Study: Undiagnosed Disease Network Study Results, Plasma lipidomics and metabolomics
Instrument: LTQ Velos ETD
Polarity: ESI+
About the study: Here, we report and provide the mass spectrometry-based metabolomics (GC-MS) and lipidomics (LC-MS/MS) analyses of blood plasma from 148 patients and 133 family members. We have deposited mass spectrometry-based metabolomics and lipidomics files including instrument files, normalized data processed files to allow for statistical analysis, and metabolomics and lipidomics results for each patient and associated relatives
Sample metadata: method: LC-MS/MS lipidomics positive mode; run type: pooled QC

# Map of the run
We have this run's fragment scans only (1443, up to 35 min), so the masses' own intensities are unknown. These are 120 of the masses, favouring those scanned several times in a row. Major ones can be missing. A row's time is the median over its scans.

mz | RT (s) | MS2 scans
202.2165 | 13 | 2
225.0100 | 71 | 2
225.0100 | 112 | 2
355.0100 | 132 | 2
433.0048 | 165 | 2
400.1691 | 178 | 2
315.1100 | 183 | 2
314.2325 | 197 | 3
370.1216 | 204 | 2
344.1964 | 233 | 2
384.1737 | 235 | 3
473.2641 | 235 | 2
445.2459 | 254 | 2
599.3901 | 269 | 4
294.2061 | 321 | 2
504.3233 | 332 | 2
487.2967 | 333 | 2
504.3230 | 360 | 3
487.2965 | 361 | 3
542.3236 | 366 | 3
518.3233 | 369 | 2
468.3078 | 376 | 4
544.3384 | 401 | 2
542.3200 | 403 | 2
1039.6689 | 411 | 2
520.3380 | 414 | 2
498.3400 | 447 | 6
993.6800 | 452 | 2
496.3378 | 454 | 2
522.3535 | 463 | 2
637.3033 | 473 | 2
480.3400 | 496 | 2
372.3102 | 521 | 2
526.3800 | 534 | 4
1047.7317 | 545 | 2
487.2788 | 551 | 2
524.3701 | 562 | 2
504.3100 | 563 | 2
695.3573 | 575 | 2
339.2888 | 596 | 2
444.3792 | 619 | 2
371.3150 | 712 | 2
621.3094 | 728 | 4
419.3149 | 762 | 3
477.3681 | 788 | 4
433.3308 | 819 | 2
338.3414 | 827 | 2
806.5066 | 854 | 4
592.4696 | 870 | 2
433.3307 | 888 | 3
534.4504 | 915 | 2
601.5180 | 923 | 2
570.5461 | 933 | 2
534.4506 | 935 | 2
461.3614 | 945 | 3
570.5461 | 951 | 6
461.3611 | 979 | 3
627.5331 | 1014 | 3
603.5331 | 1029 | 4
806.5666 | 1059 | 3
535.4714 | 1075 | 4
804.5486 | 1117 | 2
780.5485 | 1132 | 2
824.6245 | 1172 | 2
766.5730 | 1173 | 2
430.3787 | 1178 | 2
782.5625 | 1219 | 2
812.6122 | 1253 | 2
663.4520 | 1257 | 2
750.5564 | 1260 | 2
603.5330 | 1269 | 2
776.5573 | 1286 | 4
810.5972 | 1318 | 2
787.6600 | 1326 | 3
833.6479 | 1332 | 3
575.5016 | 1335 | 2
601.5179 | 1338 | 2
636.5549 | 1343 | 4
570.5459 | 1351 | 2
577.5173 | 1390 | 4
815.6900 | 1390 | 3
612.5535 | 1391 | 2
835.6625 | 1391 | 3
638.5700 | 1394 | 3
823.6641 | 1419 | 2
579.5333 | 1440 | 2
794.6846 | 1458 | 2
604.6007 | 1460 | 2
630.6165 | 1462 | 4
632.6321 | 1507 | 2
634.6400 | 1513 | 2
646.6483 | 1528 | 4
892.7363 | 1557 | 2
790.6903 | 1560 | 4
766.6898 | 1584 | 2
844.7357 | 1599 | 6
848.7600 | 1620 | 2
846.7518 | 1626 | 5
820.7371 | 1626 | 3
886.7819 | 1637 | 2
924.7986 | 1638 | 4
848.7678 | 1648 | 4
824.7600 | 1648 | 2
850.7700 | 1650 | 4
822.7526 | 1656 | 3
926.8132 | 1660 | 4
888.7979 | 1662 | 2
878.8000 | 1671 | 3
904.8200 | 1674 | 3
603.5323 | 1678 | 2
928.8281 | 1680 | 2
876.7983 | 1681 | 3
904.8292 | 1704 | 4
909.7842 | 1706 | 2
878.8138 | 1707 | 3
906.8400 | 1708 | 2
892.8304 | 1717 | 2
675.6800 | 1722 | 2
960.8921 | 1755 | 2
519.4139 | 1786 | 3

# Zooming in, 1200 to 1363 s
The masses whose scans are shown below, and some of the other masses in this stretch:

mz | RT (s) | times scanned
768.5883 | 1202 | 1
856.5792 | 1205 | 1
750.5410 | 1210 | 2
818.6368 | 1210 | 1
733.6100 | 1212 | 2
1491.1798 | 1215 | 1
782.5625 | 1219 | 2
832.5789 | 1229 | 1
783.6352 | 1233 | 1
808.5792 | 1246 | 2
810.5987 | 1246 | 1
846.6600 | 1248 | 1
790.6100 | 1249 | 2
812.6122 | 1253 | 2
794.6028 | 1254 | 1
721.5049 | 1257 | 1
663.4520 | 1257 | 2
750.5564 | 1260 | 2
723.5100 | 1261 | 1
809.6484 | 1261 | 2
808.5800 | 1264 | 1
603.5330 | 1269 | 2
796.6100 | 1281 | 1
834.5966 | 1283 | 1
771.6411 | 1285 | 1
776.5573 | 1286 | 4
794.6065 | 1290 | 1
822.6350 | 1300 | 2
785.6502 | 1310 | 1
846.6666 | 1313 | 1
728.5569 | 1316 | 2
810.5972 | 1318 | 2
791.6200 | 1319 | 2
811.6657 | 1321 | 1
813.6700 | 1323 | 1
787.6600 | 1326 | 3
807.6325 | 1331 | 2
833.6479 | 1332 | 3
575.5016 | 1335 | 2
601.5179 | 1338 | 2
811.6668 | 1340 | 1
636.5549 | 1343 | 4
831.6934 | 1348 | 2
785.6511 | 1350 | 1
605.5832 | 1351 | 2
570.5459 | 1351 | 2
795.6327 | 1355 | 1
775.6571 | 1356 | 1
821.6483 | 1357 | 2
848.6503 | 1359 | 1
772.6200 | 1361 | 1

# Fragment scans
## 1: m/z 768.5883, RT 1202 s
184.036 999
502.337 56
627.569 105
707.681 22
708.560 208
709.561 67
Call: Tentatively the lipid PC O-36:4 (C44H82NO7P, [M+H]+).
Fragment ions:
  m/z 627.569 C42H75O3+
  m/z 184.036 C4H11NO5P+

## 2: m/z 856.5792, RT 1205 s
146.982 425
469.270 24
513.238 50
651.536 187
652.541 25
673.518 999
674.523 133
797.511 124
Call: Tentatively the lipid PC 40:6 (C48H84NO8P, [M+Na]+).
Fragment ions:
  m/z 797.511 C45H75NaO8P+ (C3H9N lost)
  m/z 513.238 C27H39NaO6P+
  m/z 146.982 C2H5NaO4P+

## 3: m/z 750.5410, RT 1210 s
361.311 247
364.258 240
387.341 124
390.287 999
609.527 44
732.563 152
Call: Composition C43H77NO7P+; not identified further. Likely class: Glycerophospholipids. A better scan would help confirm this.
Fragment ions:
  m/z 609.527 C41H69O3+
  m/z 361.311 C24H41O2+

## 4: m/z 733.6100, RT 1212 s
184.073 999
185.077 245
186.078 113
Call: Best ion formula, uncertain: C41H84N2O6P+. What was isolated is the M+2 isotope of that ion.

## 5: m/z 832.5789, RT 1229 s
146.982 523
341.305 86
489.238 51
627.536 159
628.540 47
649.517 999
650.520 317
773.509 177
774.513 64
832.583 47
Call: Composition C46H84NNaO8P+; not identified further.
Fragment ions:
  m/z 832.583 C46H84NNaO8P+ precursor
  m/z 773.509 C43H75NaO8P+ (C3H9N lost)
  m/z 489.238 C25H39NaO6P+
  m/z 341.305 C21H41O3+
  m/z 146.982 C2H5NaO4P+

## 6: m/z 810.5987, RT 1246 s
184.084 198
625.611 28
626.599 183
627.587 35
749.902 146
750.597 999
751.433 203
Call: Best ion formula, uncertain: C46H85NO8P+.

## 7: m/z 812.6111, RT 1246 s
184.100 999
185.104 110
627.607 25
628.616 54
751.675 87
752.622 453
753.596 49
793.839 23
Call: Tentatively the lipid PC 36:0 (C44H88NO8P, [M+Na]+).

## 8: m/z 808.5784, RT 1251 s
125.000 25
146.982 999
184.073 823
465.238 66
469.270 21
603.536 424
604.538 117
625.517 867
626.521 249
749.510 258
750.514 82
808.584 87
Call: Tentatively the lipid PC 36:2 (C44H84NO8P, [M+Na]+). A better scan would help confirm this.
Fragment ions:
  m/z 808.584 C44H84NNaO8P+ precursor
  m/z 749.510 C41H75NaO8P+ (C3H9N lost)
  m/z 465.238 C23H39NaO6P+
  m/z 146.982 C2H5NaO4P+

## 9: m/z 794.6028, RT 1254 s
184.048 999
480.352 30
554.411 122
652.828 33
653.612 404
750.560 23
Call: Best ion formula, uncertain: C46H85NO7P+. Some main peaks are unassigned, so the spectrum may be mixed.

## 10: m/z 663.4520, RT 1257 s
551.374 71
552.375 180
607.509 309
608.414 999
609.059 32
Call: [M+H]+ of C42H63O4P, probably Tris(2,4-di-tert-butylphenyl)phosphate, CC(C)(C)c1ccc(OP(=O)(Oc2ccc(C(C)(C)C)cc2C(C)(C)C)Oc2ccc(C(C)(C)C)cc2C(C)(C)C)c(C(C)(C)C)c1. A better scan would help confirm this.
Fragment ions:
  m/z 552.375 C35H53O3P+•
Chance of each structure for C42H63O4P [M+H]+:
  Tris(2,4-di-tert-butylphenyl)phosphate, CC(C)(C)c1ccc(OP(=O)(Oc2ccc(C(C)(C)C)cc2C(C)(C)C)Oc2ccc(C(C)(C)C)cc2C(C)(C)C)c(C(C)(C)C)c1 (0.78)
  none of these (0.22)

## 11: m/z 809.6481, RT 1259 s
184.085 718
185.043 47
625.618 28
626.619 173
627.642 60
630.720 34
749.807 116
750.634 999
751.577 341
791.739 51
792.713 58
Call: Best ion formula, uncertain: C47H90N2O6P+. A better scan would help confirm this.

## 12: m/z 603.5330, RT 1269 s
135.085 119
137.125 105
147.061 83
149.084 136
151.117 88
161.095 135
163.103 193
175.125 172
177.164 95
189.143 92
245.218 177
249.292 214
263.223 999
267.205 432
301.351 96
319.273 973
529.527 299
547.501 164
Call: Best ion formula, uncertain: C39H71O4+. A better scan would help confirm this.

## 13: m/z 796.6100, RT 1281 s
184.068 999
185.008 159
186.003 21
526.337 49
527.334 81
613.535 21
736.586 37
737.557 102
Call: Best ion formula, uncertain: C46H85NO7P+. What was isolated is the M+2 isotope of that ion.

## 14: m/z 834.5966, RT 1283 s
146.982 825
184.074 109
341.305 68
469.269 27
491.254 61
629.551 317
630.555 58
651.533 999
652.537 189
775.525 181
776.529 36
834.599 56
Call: Best ion formula, uncertain: C46H86NNaO8P+.
Fragment ions:
  m/z 834.599 C46H86NNaO8P+ precursor
  m/z 775.525 C43H77NaO8P+ (C3H9N lost)
  m/z 491.254 C25H41NaO6P+
  m/z 341.305 C21H41O3+
  m/z 146.982 C2H5NaO4P+

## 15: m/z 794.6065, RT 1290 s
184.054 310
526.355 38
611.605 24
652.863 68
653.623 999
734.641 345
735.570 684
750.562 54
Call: Best ion formula, uncertain: C46H85NO7P+. A better scan would help confirm this.
Fragment ions:
  m/z 735.570 C44H80O6P+ (C2H5NO lost)
  m/z 653.623 C45H81O2+

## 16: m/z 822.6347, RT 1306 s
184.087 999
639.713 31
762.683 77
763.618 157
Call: Best ion formula, uncertain: C48H89NO7P+. A better scan would help confirm this.

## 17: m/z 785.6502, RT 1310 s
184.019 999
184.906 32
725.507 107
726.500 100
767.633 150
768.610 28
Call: Best ion formula, uncertain: C45H90N2O6P+.

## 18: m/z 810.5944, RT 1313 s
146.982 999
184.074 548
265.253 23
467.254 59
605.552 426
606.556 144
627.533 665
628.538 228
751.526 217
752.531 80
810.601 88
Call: Best ion formula, uncertain: C44H86NNaO8P+. A better scan would help confirm this.
Fragment ions:
  m/z 810.601 C44H86NNaO8P+ precursor
  m/z 751.526 C41H77NaO8P+ (C3H9N lost)
  m/z 605.552 C39H73O4+
  m/z 467.254 C23H41NaO6P+
  m/z 146.982 C2H5NaO4P+

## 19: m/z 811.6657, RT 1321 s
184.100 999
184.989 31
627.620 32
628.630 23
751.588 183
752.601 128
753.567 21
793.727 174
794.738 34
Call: Tentatively the lipid SM 42:3;O2 (C47H91N2O6P, [M+H]+). A better scan would help confirm this.
Fragment ions:
  m/z 751.588 C44H82NO6P+•
  m/z 184.100 C12H12N2+•

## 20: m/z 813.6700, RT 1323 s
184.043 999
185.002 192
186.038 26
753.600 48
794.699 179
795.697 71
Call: Best ion formula, uncertain: C45H93N2NaO6P+. What was isolated is the M+2 isotope of that ion.

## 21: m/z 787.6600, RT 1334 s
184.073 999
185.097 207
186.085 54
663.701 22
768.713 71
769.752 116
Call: Best ion formula, uncertain: C45H90N2O6P+. What was isolated is the M+2 isotope of that ion.

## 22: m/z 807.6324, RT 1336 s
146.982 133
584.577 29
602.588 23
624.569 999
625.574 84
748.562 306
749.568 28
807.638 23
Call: Tentatively the lipid SM 40:2;O2 (C45H89N2O6P, [M+Na]+).
Fragment ions:
  m/z 807.638 C45H89N2NaO6P+ precursor
  m/z 748.562 C42H80NNaO6P+ (C3H9N lost)
  m/z 146.982 C2H5NaO4P+

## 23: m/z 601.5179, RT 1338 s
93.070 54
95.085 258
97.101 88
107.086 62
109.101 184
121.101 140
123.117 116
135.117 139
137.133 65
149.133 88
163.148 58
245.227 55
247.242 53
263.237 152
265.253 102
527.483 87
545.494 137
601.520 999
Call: Best ion formula, uncertain: C39H69O4+.
Fragment ions:
  m/z 601.520 C39H69O4+ precursor
  m/z 545.494 C36H65O3+ (C3H4O lost)
  m/z 527.483 C36H63O2+ (C3H6O2 lost)
  m/z 265.253 C18H33O+
  m/z 263.237 C18H31O+
  m/z 247.242 C18H31+
  m/z 245.227 C18H29+
  m/z 163.148 C12H19+
  m/z 149.133 C11H17+
  m/z 137.133 C10H17+
  m/z 135.117 C10H15+
  m/z 123.117 C9H15+
  m/z 121.101 C9H13+
  m/z 109.101 C8H13+
  m/z 107.086 C8H11+
  m/z 97.101 C7H13+
  m/z 95.085 C7H11+
  m/z 93.070 C7H9+

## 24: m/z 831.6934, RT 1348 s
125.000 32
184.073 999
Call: C47H96N2O7P+; most likely C47H95N2O7P as [M+H]+. No structure assigned.
Fragment ions:
  m/z 184.073 C5H15NO4P+

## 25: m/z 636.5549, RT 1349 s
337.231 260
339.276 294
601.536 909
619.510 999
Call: Reads as inorganic or metal-containing ion.

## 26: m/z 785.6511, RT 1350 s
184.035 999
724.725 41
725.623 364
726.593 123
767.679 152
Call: Best ion formula, uncertain: C45H90N2O6P+. A better scan would help confirm this.

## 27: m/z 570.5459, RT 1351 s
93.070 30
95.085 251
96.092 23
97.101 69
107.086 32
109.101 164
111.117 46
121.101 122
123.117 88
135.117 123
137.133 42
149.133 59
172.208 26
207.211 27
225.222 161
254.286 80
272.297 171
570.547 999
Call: Best ion formula, uncertain: C35H72NO4+. A better scan would help confirm this.
Fragment ions:
  m/z 570.547 C35H72NO4+ precursor
  m/z 225.222 C15H29O+
  m/z 207.211 C15H27+
  m/z 149.133 C11H17+
  m/z 137.133 C10H17+
  m/z 135.117 C10H15+
  m/z 123.117 C9H15+
  m/z 121.101 C9H13+
  m/z 111.117 C8H15+
  m/z 109.101 C8H13+
  m/z 107.086 C8H11+
  m/z 97.101 C7H13+
  m/z 95.085 C7H11+
  m/z 93.070 C7H9+

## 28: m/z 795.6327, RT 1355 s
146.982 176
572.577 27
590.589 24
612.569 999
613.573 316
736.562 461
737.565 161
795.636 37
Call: C44H89N2NaO6P+; most likely C44H89N2O6P as [M+Na]+. No structure assigned. Likely class: Sphingolipids.
Fragment ions:
  m/z 795.636 C44H89N2NaO6P+ precursor
  m/z 736.562 C41H80NNaO6P+ (C3H9N lost)
  m/z 146.982 C2H5NaO4P+

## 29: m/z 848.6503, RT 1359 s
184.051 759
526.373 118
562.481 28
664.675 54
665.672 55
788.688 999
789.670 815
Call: Best ion formula, uncertain: C50H91NO7P+. A better scan would help confirm this. Some main peaks are unassigned, so the spectrum may be mixed.

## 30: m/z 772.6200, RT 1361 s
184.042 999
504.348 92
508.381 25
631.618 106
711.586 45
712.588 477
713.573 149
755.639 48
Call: Best ion formula, uncertain: C44H87NO7P+. A better scan would help confirm this.

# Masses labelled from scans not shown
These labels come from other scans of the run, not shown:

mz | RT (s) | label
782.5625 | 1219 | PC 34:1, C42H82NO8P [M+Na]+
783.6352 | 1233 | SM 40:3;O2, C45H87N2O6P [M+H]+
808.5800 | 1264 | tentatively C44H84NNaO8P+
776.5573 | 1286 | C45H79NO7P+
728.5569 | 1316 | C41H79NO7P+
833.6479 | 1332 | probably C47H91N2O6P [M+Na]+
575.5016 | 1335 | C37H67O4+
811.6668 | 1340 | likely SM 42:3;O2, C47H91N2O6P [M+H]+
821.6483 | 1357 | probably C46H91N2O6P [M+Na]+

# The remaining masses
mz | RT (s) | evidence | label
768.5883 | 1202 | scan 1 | tentatively PC O-36:4, C44H82NO7P [M+H]+
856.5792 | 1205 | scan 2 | tentatively PC 40:6, C48H84NO8P [M+Na]+
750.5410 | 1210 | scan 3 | probably C43H77NO7P+
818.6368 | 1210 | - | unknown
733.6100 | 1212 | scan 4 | perhaps an isotope peak of C41H84N2O6P+
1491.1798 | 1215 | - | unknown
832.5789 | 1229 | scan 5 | C46H84NNaO8P+
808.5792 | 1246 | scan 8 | tentatively PC 36:2, C44H84NO8P [M+Na]+
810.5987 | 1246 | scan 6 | tentatively C46H85NO8P+
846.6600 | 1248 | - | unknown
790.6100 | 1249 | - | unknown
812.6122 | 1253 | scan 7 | tentatively PC 36:0, C44H88NO8P [M+Na]+
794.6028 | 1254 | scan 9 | tentatively C46H85NO7P+ (the spectrum may be mixed)
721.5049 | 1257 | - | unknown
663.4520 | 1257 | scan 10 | likely Tris(2,4-di-tert-butylphenyl)phosphate, C42H63O4P [M+H]+, usually a lab contaminant
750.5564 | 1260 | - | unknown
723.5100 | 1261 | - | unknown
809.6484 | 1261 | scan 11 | tentatively C47H90N2O6P+
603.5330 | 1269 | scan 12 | tentatively C39H71O4+
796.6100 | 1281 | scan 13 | perhaps an isotope peak of C46H85NO7P+
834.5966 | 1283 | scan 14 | tentatively C46H86NNaO8P+
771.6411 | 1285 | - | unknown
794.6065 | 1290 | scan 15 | tentatively C46H85NO7P+
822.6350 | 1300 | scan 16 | tentatively C48H89NO7P+
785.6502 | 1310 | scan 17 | tentatively C45H90N2O6P+
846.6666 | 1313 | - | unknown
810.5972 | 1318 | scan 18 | tentatively C44H86NNaO8P+
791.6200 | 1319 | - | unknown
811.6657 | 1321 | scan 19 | tentatively SM 42:3;O2, C47H91N2O6P [M+H]+
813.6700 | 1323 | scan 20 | perhaps an isotope peak of C45H93N2NaO6P+
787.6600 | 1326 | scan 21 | perhaps an isotope peak of C45H90N2O6P+
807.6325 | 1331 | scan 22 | tentatively SM 40:2;O2, C45H89N2O6P [M+Na]+
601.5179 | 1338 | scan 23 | tentatively C39H69O4+
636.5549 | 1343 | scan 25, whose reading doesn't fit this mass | unknown
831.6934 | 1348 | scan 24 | probably C47H95N2O7P [M+H]+
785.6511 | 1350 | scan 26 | tentatively C45H90N2O6P+
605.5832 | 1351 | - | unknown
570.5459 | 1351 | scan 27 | tentatively C35H72NO4+
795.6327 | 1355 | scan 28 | probably C44H89N2O6P [M+Na]+
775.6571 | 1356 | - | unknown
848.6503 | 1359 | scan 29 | tentatively C50H91NO7P+ (the spectrum may be mixed)
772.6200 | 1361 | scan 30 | tentatively C44H87NO7P+